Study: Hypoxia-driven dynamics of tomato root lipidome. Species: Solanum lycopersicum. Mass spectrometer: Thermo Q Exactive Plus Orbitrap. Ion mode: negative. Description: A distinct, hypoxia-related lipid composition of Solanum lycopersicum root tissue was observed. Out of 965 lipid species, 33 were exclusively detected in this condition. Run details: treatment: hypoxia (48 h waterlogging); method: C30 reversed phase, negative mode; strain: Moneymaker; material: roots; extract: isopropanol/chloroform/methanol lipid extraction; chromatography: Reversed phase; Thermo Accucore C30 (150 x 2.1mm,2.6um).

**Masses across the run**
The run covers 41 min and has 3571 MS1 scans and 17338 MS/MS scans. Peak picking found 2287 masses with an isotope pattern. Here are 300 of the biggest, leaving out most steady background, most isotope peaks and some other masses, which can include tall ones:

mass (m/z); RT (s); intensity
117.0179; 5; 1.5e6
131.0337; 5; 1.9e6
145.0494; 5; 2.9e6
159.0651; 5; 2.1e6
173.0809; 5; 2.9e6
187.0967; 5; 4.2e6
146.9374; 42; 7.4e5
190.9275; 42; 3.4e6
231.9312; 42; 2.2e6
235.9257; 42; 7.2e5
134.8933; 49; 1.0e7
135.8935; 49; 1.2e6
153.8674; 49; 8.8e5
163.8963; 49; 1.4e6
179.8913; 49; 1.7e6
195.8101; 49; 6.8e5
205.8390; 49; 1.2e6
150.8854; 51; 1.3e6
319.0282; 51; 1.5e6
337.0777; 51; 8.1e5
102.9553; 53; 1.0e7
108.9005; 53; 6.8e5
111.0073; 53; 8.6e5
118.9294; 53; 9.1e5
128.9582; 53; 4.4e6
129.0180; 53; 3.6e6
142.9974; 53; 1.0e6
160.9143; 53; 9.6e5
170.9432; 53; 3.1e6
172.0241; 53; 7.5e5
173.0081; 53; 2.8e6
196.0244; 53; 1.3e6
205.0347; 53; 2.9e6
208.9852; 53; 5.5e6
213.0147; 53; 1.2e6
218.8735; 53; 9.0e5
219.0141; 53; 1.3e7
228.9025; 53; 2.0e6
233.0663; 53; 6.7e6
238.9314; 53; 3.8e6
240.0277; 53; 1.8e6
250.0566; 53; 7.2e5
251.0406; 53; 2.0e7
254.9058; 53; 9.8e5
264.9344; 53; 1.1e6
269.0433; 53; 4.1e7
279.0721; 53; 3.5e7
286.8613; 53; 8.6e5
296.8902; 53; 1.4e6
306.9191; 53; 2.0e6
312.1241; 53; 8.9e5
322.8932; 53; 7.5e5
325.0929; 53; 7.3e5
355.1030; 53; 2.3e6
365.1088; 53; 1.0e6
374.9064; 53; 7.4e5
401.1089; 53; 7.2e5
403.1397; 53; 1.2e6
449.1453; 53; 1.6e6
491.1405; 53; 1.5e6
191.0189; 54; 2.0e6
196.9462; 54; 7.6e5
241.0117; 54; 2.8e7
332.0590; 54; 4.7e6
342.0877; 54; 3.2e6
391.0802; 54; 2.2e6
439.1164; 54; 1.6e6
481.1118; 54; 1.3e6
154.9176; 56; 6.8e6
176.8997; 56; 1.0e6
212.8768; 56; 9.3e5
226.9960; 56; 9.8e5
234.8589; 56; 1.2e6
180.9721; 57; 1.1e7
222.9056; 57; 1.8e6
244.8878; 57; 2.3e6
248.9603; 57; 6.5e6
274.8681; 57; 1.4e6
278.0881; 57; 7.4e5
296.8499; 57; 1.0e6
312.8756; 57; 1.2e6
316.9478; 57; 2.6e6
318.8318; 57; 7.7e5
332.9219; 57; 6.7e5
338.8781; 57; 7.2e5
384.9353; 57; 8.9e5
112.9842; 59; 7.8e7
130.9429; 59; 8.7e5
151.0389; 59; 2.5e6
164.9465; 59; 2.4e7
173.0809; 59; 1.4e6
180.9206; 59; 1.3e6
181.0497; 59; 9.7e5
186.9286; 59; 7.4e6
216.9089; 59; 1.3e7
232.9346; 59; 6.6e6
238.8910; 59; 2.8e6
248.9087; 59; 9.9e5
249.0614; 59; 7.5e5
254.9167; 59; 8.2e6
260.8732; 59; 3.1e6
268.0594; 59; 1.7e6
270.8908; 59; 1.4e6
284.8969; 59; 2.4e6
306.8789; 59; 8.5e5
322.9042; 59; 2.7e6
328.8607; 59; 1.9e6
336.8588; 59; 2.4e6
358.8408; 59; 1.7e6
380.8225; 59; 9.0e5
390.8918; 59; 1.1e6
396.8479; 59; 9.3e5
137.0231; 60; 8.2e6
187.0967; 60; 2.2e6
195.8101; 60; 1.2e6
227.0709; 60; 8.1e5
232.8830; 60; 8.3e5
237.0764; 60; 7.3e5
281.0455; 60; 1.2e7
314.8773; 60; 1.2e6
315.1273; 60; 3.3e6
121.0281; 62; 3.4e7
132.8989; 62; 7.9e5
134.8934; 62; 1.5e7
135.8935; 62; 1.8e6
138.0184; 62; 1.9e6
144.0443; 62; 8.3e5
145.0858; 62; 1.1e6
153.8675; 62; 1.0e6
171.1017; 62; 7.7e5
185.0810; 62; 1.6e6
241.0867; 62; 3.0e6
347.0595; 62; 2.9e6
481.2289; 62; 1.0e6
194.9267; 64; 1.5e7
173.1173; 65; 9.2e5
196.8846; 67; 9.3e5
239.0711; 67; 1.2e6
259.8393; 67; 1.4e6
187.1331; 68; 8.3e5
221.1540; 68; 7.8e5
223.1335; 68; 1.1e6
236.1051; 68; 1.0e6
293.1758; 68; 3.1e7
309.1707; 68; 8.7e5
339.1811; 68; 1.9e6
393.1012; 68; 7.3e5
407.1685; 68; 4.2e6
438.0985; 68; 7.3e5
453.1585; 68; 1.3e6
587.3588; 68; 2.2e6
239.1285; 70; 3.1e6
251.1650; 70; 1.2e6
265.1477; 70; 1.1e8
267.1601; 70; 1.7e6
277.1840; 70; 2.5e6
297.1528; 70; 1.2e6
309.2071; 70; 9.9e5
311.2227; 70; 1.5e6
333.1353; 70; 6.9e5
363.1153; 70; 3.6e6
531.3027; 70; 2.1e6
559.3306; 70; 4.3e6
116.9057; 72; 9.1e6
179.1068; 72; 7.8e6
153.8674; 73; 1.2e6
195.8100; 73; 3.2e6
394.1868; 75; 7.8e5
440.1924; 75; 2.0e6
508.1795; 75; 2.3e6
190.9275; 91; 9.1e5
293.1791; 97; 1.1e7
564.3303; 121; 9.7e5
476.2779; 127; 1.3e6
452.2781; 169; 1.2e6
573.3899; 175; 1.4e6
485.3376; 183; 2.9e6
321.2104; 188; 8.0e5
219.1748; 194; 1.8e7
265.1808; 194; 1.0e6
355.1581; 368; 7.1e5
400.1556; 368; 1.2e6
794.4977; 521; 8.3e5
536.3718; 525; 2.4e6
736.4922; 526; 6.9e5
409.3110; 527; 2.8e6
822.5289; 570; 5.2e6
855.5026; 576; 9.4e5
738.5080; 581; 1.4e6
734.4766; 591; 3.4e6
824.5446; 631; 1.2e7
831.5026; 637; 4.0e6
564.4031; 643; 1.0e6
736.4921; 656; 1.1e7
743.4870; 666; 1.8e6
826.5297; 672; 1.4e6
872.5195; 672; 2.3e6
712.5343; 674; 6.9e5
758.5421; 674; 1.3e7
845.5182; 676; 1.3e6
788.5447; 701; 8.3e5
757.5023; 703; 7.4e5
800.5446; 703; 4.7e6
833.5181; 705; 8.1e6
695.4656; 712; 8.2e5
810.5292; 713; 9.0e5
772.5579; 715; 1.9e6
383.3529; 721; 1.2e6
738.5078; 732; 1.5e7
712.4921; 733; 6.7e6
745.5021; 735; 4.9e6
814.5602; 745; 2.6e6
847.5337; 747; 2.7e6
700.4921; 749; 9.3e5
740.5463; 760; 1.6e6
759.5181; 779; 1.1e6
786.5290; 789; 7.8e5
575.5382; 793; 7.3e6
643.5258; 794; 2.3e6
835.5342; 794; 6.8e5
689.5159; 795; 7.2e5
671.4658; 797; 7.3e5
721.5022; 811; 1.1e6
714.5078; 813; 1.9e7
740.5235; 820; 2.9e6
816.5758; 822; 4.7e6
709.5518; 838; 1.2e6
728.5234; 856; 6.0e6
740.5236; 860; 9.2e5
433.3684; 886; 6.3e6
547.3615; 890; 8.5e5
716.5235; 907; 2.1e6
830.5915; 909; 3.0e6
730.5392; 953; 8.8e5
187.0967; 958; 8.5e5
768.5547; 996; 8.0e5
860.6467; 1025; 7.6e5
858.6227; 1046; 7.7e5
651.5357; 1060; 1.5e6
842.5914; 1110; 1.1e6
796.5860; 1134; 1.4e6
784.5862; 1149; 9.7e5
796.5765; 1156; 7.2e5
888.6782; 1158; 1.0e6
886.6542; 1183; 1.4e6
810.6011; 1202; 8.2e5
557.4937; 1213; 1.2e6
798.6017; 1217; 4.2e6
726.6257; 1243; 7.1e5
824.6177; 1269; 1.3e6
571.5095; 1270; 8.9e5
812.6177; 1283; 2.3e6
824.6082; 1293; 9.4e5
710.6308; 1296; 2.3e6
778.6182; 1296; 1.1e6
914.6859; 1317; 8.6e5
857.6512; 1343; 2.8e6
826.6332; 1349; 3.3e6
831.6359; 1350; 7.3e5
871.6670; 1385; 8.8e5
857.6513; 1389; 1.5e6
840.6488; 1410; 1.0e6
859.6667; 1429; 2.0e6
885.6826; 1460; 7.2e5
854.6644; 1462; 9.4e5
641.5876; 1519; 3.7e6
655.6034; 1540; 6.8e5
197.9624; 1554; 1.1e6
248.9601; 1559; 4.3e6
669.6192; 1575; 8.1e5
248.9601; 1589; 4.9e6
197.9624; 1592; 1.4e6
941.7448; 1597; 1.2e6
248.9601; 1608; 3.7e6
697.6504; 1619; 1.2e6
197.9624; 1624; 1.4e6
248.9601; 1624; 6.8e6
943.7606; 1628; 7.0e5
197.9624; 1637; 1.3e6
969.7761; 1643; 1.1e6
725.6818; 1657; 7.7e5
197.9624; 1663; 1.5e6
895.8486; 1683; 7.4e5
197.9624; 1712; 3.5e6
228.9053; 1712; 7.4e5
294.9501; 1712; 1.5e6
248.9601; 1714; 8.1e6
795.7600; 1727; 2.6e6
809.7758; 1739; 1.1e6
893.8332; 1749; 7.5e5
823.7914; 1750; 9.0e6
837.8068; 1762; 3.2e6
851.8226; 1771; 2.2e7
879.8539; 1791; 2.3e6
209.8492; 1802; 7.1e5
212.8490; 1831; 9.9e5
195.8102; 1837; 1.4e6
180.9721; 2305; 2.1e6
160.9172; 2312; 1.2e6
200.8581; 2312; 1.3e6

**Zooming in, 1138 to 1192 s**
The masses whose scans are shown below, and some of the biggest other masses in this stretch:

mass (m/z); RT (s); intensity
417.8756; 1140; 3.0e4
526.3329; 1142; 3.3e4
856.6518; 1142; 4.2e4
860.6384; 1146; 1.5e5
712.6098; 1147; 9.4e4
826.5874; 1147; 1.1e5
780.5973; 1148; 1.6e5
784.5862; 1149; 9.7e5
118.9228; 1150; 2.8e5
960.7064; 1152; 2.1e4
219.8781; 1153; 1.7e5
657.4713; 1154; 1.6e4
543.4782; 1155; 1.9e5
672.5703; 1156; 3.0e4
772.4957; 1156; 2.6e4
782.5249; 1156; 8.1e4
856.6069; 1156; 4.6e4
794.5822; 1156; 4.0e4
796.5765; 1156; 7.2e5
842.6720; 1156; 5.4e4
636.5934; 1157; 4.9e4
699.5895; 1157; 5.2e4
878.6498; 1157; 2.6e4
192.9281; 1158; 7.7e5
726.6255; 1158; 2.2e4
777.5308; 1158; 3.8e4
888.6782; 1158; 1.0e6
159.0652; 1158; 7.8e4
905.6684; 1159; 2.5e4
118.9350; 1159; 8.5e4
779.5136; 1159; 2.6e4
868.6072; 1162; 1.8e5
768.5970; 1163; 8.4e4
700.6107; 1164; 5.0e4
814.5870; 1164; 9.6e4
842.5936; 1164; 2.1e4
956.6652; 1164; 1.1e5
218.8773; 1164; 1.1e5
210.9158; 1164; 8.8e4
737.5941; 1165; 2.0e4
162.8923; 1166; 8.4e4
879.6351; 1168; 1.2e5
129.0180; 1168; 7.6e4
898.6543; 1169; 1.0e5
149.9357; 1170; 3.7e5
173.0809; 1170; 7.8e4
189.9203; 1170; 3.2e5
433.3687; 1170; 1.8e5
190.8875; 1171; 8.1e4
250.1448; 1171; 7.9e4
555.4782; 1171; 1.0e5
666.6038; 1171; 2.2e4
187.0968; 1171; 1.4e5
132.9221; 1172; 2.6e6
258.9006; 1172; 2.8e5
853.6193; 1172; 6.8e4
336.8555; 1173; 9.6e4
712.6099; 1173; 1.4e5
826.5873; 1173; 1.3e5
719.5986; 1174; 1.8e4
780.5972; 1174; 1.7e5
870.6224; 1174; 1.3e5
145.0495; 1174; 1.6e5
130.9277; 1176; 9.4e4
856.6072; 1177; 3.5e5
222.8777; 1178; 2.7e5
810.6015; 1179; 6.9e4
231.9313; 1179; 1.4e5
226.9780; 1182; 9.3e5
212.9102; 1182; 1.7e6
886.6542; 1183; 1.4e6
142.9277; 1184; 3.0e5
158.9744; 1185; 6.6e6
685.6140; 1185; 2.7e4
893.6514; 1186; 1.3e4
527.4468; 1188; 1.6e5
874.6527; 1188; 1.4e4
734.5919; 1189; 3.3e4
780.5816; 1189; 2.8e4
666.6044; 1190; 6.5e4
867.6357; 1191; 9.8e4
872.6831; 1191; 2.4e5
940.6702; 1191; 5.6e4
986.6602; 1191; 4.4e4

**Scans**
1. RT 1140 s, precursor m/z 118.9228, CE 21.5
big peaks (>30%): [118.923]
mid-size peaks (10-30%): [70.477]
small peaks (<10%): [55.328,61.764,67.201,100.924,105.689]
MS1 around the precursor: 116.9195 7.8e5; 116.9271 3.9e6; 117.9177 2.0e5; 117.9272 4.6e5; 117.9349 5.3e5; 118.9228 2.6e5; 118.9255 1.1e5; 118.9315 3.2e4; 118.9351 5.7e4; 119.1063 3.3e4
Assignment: Reads as inorganic or metal-containing ion. A better scan would help confirm this.

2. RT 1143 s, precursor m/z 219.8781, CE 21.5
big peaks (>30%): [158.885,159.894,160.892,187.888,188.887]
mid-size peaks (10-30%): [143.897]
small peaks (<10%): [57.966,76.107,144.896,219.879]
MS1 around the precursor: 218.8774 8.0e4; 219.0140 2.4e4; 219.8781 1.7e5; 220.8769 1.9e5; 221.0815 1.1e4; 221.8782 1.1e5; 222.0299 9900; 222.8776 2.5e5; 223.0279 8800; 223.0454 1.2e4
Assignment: Reads as inorganic or metal-containing ion.

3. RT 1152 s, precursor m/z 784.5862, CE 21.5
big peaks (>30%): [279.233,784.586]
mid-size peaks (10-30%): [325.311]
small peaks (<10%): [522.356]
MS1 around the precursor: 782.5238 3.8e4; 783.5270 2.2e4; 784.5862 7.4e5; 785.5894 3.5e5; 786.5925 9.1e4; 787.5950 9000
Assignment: phosphatidylethanolamine; PE 18:2_21:0; C44H84NO8P; [M-H]-.
Fragment ions:
  784.586 = C44H83NO8P- precursor
  522.356 = C26H53NO7P-
  325.311 = C21H41O2-
  279.233 = C18H31O2-

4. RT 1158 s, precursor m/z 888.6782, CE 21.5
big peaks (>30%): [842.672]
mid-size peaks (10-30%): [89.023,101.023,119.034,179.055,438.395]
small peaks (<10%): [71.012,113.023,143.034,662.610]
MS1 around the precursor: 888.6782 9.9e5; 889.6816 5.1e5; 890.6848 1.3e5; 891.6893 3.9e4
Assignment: The ion is C49H94NO12-. Likely class: Sphingolipids.
Fragment ions:
  842.672 = C48H92NO10- (CH2O2 lost)
  662.610 = C42H80NO4-
  438.395 = C27H52NO3-
  179.055 = C6H11O6-

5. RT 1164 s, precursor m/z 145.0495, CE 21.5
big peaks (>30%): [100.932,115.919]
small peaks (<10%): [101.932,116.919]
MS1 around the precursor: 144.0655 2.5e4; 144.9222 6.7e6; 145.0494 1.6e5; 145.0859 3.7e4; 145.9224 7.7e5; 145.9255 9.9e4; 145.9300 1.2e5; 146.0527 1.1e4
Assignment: Reads as inorganic or metal-containing ion. The spectrum may be mixed.

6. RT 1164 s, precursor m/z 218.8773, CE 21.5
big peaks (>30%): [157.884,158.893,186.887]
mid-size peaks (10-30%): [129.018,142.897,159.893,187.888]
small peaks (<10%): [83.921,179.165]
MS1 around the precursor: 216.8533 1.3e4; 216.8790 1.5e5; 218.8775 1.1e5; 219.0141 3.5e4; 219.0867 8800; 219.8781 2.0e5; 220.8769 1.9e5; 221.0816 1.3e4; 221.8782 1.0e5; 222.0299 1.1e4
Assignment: Reads as inorganic or metal-containing ion.

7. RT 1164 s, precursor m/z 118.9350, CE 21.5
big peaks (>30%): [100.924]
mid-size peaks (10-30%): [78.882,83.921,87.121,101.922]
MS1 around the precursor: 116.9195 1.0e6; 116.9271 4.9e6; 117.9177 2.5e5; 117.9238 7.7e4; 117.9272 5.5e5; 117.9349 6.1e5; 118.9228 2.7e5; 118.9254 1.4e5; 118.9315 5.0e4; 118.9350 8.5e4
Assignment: Reads as inorganic or metal-containing ion. The spectrum may be mixed.

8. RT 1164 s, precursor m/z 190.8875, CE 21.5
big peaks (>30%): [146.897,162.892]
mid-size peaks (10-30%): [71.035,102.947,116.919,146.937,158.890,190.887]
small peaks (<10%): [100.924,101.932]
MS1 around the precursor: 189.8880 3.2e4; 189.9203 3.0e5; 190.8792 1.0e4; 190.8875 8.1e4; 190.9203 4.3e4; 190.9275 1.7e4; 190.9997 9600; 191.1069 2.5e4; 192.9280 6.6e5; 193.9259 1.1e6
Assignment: Reads as inorganic or metal-containing ion. The spectrum may be mixed.

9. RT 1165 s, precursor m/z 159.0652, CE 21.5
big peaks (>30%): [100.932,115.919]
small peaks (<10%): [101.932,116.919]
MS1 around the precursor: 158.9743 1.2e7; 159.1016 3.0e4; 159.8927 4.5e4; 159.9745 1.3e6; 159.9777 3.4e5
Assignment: Reads as inorganic or metal-containing ion. The spectrum may be mixed.

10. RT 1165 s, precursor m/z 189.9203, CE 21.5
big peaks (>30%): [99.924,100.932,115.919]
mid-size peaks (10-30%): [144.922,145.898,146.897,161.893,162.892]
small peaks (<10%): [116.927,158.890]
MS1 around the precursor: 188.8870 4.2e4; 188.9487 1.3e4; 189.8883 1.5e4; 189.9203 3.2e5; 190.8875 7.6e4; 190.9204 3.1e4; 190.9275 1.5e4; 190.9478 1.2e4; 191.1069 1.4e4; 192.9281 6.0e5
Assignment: Reads as inorganic or metal-containing ion.

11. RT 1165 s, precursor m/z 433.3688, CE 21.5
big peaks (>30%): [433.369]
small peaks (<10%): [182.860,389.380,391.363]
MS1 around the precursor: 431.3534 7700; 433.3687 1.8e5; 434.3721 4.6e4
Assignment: Best ion formula, uncertain: C28H49O3-.

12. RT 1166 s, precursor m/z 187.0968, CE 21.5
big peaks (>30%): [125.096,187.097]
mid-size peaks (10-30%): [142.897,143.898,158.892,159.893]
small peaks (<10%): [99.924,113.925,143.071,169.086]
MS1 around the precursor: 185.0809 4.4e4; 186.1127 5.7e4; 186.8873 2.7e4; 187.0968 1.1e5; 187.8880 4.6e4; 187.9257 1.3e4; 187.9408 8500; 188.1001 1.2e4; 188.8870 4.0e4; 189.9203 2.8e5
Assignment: Neutral losses: H2O to 169.086. No formula scored well. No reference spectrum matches.

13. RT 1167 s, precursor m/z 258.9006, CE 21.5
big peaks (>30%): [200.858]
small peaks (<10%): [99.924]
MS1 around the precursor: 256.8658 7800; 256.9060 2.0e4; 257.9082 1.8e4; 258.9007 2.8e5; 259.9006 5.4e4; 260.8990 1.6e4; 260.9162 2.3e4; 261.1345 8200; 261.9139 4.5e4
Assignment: Reads as inorganic or metal-containing ion.

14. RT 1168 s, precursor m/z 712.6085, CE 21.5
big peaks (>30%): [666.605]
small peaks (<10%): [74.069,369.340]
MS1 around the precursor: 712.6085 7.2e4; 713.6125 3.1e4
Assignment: The ion is C42H82NO7-. Likely class: Sphingolipids.
Fragment ions:
  666.605 = C41H80NO5- (CH2O2 lost)

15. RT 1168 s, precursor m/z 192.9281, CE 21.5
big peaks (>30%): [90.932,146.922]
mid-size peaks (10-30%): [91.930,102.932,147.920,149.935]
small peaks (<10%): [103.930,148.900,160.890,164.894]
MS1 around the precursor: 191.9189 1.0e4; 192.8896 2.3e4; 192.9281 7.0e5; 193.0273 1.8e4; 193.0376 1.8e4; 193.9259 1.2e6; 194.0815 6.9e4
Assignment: Reads as inorganic or metal-containing ion.

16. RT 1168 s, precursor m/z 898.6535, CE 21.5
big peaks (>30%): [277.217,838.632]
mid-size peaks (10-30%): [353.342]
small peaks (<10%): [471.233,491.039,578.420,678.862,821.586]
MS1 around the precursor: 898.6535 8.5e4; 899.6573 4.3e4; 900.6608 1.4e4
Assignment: Fragments are those of a phosphatidylcholine. Mass fits PC 18:3_23:0, C49H92NO8P, as [M+HCOO]-. Double-bond positions are not determined.
Fragment ions:
  838.632 = C48H89NO8P- (C2H4O2 lost)
  578.420 = C30H61NO7P-
  353.342 = C23H45O2-
  277.217 = C18H29O2-

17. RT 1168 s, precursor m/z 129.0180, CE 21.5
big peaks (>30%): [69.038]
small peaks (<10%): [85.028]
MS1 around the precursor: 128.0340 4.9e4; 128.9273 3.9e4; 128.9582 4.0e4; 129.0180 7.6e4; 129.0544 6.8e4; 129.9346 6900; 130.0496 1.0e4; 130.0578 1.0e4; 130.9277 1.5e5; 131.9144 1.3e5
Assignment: Reads as inorganic or metal-containing ion. A better scan would help confirm this. The spectrum may be mixed.

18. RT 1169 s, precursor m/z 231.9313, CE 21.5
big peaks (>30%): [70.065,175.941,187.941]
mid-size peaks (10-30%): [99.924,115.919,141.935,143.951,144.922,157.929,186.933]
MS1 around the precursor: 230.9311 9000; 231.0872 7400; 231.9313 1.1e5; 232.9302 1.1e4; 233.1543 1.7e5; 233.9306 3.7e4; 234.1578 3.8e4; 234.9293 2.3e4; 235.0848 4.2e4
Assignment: Reads as inorganic or metal-containing ion.

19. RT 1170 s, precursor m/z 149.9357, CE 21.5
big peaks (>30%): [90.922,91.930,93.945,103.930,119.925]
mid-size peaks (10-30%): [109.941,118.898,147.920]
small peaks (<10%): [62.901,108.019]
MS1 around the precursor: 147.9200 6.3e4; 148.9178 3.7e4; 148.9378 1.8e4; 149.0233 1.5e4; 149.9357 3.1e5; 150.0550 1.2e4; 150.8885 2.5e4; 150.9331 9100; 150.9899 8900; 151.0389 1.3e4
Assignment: Reads as inorganic or metal-containing ion.

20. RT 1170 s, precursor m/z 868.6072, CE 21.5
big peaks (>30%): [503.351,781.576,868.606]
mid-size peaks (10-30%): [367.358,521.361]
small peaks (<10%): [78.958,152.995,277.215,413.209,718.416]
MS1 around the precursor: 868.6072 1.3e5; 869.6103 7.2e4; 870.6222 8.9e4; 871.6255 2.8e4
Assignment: Ion C48H87NO10P-, likely [M-H]- of C48H88NO10P; structure open. Likely class: Glycerophospholipids.
Fragment ions:
  868.606 = C48H87NO10P- precursor
  781.576 = C45H82O8P- (C3H5NO2 lost)
  521.361 = C27H54O7P-
  503.351 = C27H52O6P-
  413.209 = C21H34O6P-
  367.358 = C24H47O2-
  152.995 = C3H6O5P-

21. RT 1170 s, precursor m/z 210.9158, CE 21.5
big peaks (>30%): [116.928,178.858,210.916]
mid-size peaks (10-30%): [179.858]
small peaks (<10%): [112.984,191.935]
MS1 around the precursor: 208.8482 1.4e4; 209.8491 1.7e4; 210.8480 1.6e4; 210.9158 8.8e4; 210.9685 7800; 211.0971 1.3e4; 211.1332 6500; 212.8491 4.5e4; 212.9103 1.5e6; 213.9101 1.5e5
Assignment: Reads as inorganic or metal-containing ion.

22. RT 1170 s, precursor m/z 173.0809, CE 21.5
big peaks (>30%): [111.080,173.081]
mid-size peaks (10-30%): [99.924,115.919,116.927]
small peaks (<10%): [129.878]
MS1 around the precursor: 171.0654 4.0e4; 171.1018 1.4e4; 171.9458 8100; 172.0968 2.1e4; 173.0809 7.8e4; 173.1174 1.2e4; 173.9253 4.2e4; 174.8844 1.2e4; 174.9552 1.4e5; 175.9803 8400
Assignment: Reads as inorganic or metal-containing ion. A better scan would help confirm this.

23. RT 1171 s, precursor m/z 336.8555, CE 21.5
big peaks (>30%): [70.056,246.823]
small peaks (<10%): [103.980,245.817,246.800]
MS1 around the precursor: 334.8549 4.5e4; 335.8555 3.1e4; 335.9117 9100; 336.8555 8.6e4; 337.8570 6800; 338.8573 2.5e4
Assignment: Reads as inorganic or metal-containing ion. A better scan would help confirm this.

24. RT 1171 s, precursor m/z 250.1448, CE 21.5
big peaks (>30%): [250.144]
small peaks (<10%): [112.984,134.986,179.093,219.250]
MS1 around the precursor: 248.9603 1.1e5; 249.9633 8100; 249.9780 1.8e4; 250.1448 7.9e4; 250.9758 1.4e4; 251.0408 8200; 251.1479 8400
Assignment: Reads as inorganic or metal-containing ion. A better scan would help confirm this.

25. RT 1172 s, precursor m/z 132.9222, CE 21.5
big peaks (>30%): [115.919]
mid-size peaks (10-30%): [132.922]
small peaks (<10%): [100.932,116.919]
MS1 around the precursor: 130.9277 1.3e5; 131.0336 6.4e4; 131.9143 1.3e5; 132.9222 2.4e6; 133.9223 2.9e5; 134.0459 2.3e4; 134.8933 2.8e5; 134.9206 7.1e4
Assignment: Reads as inorganic or metal-containing ion. A better scan would help confirm this.

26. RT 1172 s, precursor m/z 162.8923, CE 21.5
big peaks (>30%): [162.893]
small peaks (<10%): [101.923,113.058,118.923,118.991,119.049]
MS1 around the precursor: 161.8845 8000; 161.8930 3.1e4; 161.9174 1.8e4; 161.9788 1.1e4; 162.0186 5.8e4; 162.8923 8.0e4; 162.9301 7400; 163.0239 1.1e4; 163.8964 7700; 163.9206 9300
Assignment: Reads as inorganic or metal-containing ion. A better scan would help confirm this.

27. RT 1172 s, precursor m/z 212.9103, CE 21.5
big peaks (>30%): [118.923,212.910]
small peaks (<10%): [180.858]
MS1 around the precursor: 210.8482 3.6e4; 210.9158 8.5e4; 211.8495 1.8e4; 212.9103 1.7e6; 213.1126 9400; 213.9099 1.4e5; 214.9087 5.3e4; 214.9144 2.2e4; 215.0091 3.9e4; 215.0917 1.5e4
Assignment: Reads as inorganic or metal-containing ion.

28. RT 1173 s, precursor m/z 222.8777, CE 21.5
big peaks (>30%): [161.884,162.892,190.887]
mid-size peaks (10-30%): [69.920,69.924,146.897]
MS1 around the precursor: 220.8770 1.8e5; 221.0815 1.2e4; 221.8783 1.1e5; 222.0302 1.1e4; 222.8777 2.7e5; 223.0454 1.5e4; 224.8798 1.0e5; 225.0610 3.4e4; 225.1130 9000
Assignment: Reads as inorganic or metal-containing ion.

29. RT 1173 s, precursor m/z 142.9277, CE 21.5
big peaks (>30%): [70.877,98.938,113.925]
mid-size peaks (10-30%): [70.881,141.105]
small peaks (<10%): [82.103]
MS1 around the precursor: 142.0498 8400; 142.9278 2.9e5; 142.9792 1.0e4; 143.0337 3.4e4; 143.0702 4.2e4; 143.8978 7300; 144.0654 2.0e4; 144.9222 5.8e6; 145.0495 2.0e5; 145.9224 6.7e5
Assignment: Reads as inorganic or metal-containing ion.

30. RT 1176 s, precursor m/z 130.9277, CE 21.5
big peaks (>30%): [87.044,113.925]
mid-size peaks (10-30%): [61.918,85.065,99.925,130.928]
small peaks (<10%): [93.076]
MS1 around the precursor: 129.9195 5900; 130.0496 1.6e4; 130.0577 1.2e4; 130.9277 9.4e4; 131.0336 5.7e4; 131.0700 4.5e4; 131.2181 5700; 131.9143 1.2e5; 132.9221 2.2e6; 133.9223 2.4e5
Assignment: Reads as inorganic or metal-containing ion. The spectrum may be mixed.

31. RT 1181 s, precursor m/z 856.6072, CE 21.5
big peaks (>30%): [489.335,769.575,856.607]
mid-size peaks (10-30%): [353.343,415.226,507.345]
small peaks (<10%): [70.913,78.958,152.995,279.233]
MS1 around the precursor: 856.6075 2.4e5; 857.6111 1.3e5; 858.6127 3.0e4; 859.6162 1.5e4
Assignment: The ion is C47H87NO10P-. Likely class: Glycerophospholipids.
Fragment ions:
  856.607 = C47H87NO10P- precursor
  769.575 = C44H82O8P- (C3H5NO2 lost)
  507.345 = C26H52O7P-
  489.335 = C26H50O6P-
  415.226 = C21H36O6P-
  353.343 = C23H45O2-
  279.233 = C18H31O2-
  152.995 = C3H6O5P-

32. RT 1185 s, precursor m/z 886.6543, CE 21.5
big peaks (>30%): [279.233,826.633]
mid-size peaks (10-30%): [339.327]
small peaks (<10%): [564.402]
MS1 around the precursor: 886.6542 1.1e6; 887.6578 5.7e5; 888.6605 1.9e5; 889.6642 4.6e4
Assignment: PC 18:2_22:0, C48H92NO8P, [M+HCOO]-; phosphatidylcholine by its class-specific fragments. Double-bond positions are not determined.
Fragment ions:
  826.633 = C47H89NO8P- (C2H4O2 lost)
  564.402 = C29H59NO7P-
  339.327 = C22H43O2-
  279.233 = C18H31O2-

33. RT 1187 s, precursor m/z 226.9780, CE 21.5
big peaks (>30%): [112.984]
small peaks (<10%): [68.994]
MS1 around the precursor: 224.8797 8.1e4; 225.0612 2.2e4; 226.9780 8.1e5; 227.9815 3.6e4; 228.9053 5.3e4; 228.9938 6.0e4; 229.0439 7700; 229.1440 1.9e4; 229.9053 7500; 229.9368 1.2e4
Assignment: Reads as inorganic or metal-containing ion. A better scan would help confirm this.

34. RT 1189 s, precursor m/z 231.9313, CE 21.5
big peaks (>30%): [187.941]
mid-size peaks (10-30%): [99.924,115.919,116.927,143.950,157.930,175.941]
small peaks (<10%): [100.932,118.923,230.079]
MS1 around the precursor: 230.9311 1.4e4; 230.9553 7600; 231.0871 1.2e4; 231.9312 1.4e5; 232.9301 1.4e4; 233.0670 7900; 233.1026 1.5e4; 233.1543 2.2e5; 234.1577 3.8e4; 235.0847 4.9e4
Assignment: Reads as inorganic or metal-containing ion.

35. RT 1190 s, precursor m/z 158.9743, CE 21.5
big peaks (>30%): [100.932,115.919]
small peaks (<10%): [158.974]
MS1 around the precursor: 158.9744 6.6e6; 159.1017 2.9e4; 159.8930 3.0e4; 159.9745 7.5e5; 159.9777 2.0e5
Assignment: Reads as inorganic or metal-containing ion.

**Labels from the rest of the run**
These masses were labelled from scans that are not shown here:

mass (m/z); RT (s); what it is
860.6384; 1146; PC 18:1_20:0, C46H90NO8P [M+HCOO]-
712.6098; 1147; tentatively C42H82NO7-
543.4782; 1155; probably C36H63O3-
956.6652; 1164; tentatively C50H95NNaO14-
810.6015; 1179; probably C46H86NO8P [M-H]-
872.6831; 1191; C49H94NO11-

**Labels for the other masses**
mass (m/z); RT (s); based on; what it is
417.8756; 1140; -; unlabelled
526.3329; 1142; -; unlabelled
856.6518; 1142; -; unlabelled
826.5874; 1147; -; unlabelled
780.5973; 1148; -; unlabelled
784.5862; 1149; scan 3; PE 18:2_21:0, C44H84NO8P [M-H]-
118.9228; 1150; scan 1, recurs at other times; probably an inorganic or metal-containing ion (perhaps background, or a peak's tail)
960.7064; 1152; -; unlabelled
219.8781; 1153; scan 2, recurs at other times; probably an inorganic or metal-containing ion (perhaps background, or a peak's tail)
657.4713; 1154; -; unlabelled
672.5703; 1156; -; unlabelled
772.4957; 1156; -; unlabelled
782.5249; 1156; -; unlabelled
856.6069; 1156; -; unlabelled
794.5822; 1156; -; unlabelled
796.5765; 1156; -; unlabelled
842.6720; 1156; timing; probably [M-H]- of the molecule that gives 888.6782 (C48H93NO10)
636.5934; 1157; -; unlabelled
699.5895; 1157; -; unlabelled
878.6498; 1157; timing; probably [M+Cl]- of the molecule that gives 888.6782 (C48H93NO10)
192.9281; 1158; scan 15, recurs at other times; probably an inorganic or metal-containing ion (perhaps background, or a peak's tail)
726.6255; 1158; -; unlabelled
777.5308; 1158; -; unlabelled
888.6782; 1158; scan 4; C49H94NO12-, which with 842.6720, 878.6498 and 905.6684 fits [M+HCOO]- of C48H93NO10
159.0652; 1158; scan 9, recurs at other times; probably an inorganic or metal-containing ion (perhaps background, or a peak's tail)
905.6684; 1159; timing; probably [M+NO3]- of the molecule that gives 888.6782 (C48H93NO10)
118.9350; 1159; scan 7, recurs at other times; probably an inorganic or metal-containing ion (perhaps background, or a peak's tail)
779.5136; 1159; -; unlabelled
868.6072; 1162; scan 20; probably C48H88NO10P [M-H]-
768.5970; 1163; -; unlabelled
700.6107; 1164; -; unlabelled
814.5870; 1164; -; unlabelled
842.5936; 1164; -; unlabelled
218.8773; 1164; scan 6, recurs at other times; probably an inorganic or metal-containing ion (perhaps background, or a peak's tail)
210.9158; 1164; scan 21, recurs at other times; probably an inorganic or metal-containing ion (perhaps background, or a peak's tail)
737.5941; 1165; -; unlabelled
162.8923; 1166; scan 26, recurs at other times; probably an inorganic or metal-containing ion (perhaps background, or a peak's tail)
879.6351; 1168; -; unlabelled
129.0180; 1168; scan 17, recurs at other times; probably an inorganic or metal-containing ion (perhaps background, or a peak's tail)
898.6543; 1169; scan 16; PC 18:3_23:0, C49H92NO8P [M+HCOO]-
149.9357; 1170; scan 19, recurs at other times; probably an inorganic or metal-containing ion (perhaps background, or a peak's tail)
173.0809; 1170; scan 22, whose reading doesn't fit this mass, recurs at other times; unlabelled (perhaps background, or a peak's tail)
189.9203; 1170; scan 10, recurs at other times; probably an inorganic or metal-containing ion (perhaps background, or a peak's tail)
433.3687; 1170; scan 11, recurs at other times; tentatively C28H49O3- (perhaps background, or a peak's tail)
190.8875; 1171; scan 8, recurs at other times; probably an inorganic or metal-containing ion (perhaps background, or a peak's tail)
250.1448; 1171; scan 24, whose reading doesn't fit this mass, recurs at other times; unlabelled (perhaps background, or a peak's tail)
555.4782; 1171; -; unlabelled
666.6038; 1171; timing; probably [M-H]- of the molecule that gives 712.6099 (C41H81NO5)
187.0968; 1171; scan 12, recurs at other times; unlabelled (perhaps background, or a peak's tail)
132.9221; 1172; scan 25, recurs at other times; probably an inorganic or metal-containing ion (perhaps background, or a peak's tail)
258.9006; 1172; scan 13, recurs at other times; probably an inorganic or metal-containing ion (perhaps background, or a peak's tail)
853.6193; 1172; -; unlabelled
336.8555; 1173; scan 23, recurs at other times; probably an inorganic or metal-containing ion (perhaps background, or a peak's tail)
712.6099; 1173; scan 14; C42H82NO7-, which with 666.6038 and 780.5972 fits [M+HCOO]- of C41H81NO5
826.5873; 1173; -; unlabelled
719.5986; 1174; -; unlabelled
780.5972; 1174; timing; probably [M+HCOO+HCOONa]- of the molecule that gives 712.6099 (C41H81NO5)
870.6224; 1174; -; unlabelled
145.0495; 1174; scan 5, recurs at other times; probably an inorganic or metal-containing ion (perhaps background, or a peak's tail)
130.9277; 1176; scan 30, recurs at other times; probably an inorganic or metal-containing ion (perhaps background, or a peak's tail)
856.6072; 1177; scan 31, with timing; probably [M+HCOO]- of the molecule that gives 810.6015 (C46H86NO8P)
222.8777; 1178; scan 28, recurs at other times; probably an inorganic or metal-containing ion (perhaps background, or a peak's tail)
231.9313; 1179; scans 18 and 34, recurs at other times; probably an inorganic or metal-containing ion (perhaps background, or a peak's tail)
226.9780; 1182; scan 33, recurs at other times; probably an inorganic or metal-containing ion (perhaps background, or a peak's tail)
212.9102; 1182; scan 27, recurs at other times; probably an inorganic or metal-containing ion (perhaps background, or a peak's tail)
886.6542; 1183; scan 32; PC 18:2_22:0, C48H92NO8P [M+HCOO]-
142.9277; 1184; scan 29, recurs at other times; probably an inorganic or metal-containing ion (perhaps background, or a peak's tail)
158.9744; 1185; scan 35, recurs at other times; probably an inorganic or metal-containing ion (perhaps background, or a peak's tail)
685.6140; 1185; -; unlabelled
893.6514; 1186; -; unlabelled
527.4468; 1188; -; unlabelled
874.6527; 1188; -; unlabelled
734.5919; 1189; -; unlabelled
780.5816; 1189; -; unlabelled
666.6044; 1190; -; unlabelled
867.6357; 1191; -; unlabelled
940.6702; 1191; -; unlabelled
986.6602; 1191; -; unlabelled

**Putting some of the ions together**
- At 1158 s, 4 masses probably come from one molecule, C48H93NO10: 888.6782 [M+HCOO]-, 842.6720 [M-H]-, 878.6498 [M+Cl]- and 905.6684 [M+NO3]-.
- At 1173 s, 3 masses probably come from one molecule, C41H81NO5: 712.6099 [M+HCOO]-, 666.6038 [M-H]- and 780.5972 [M+HCOO+HCOONa]-.
- At 1179 s, 2 masses probably come from one molecule, C46H86NO8P: 810.6015 [M-H]- and 856.6072 [M+HCOO]-.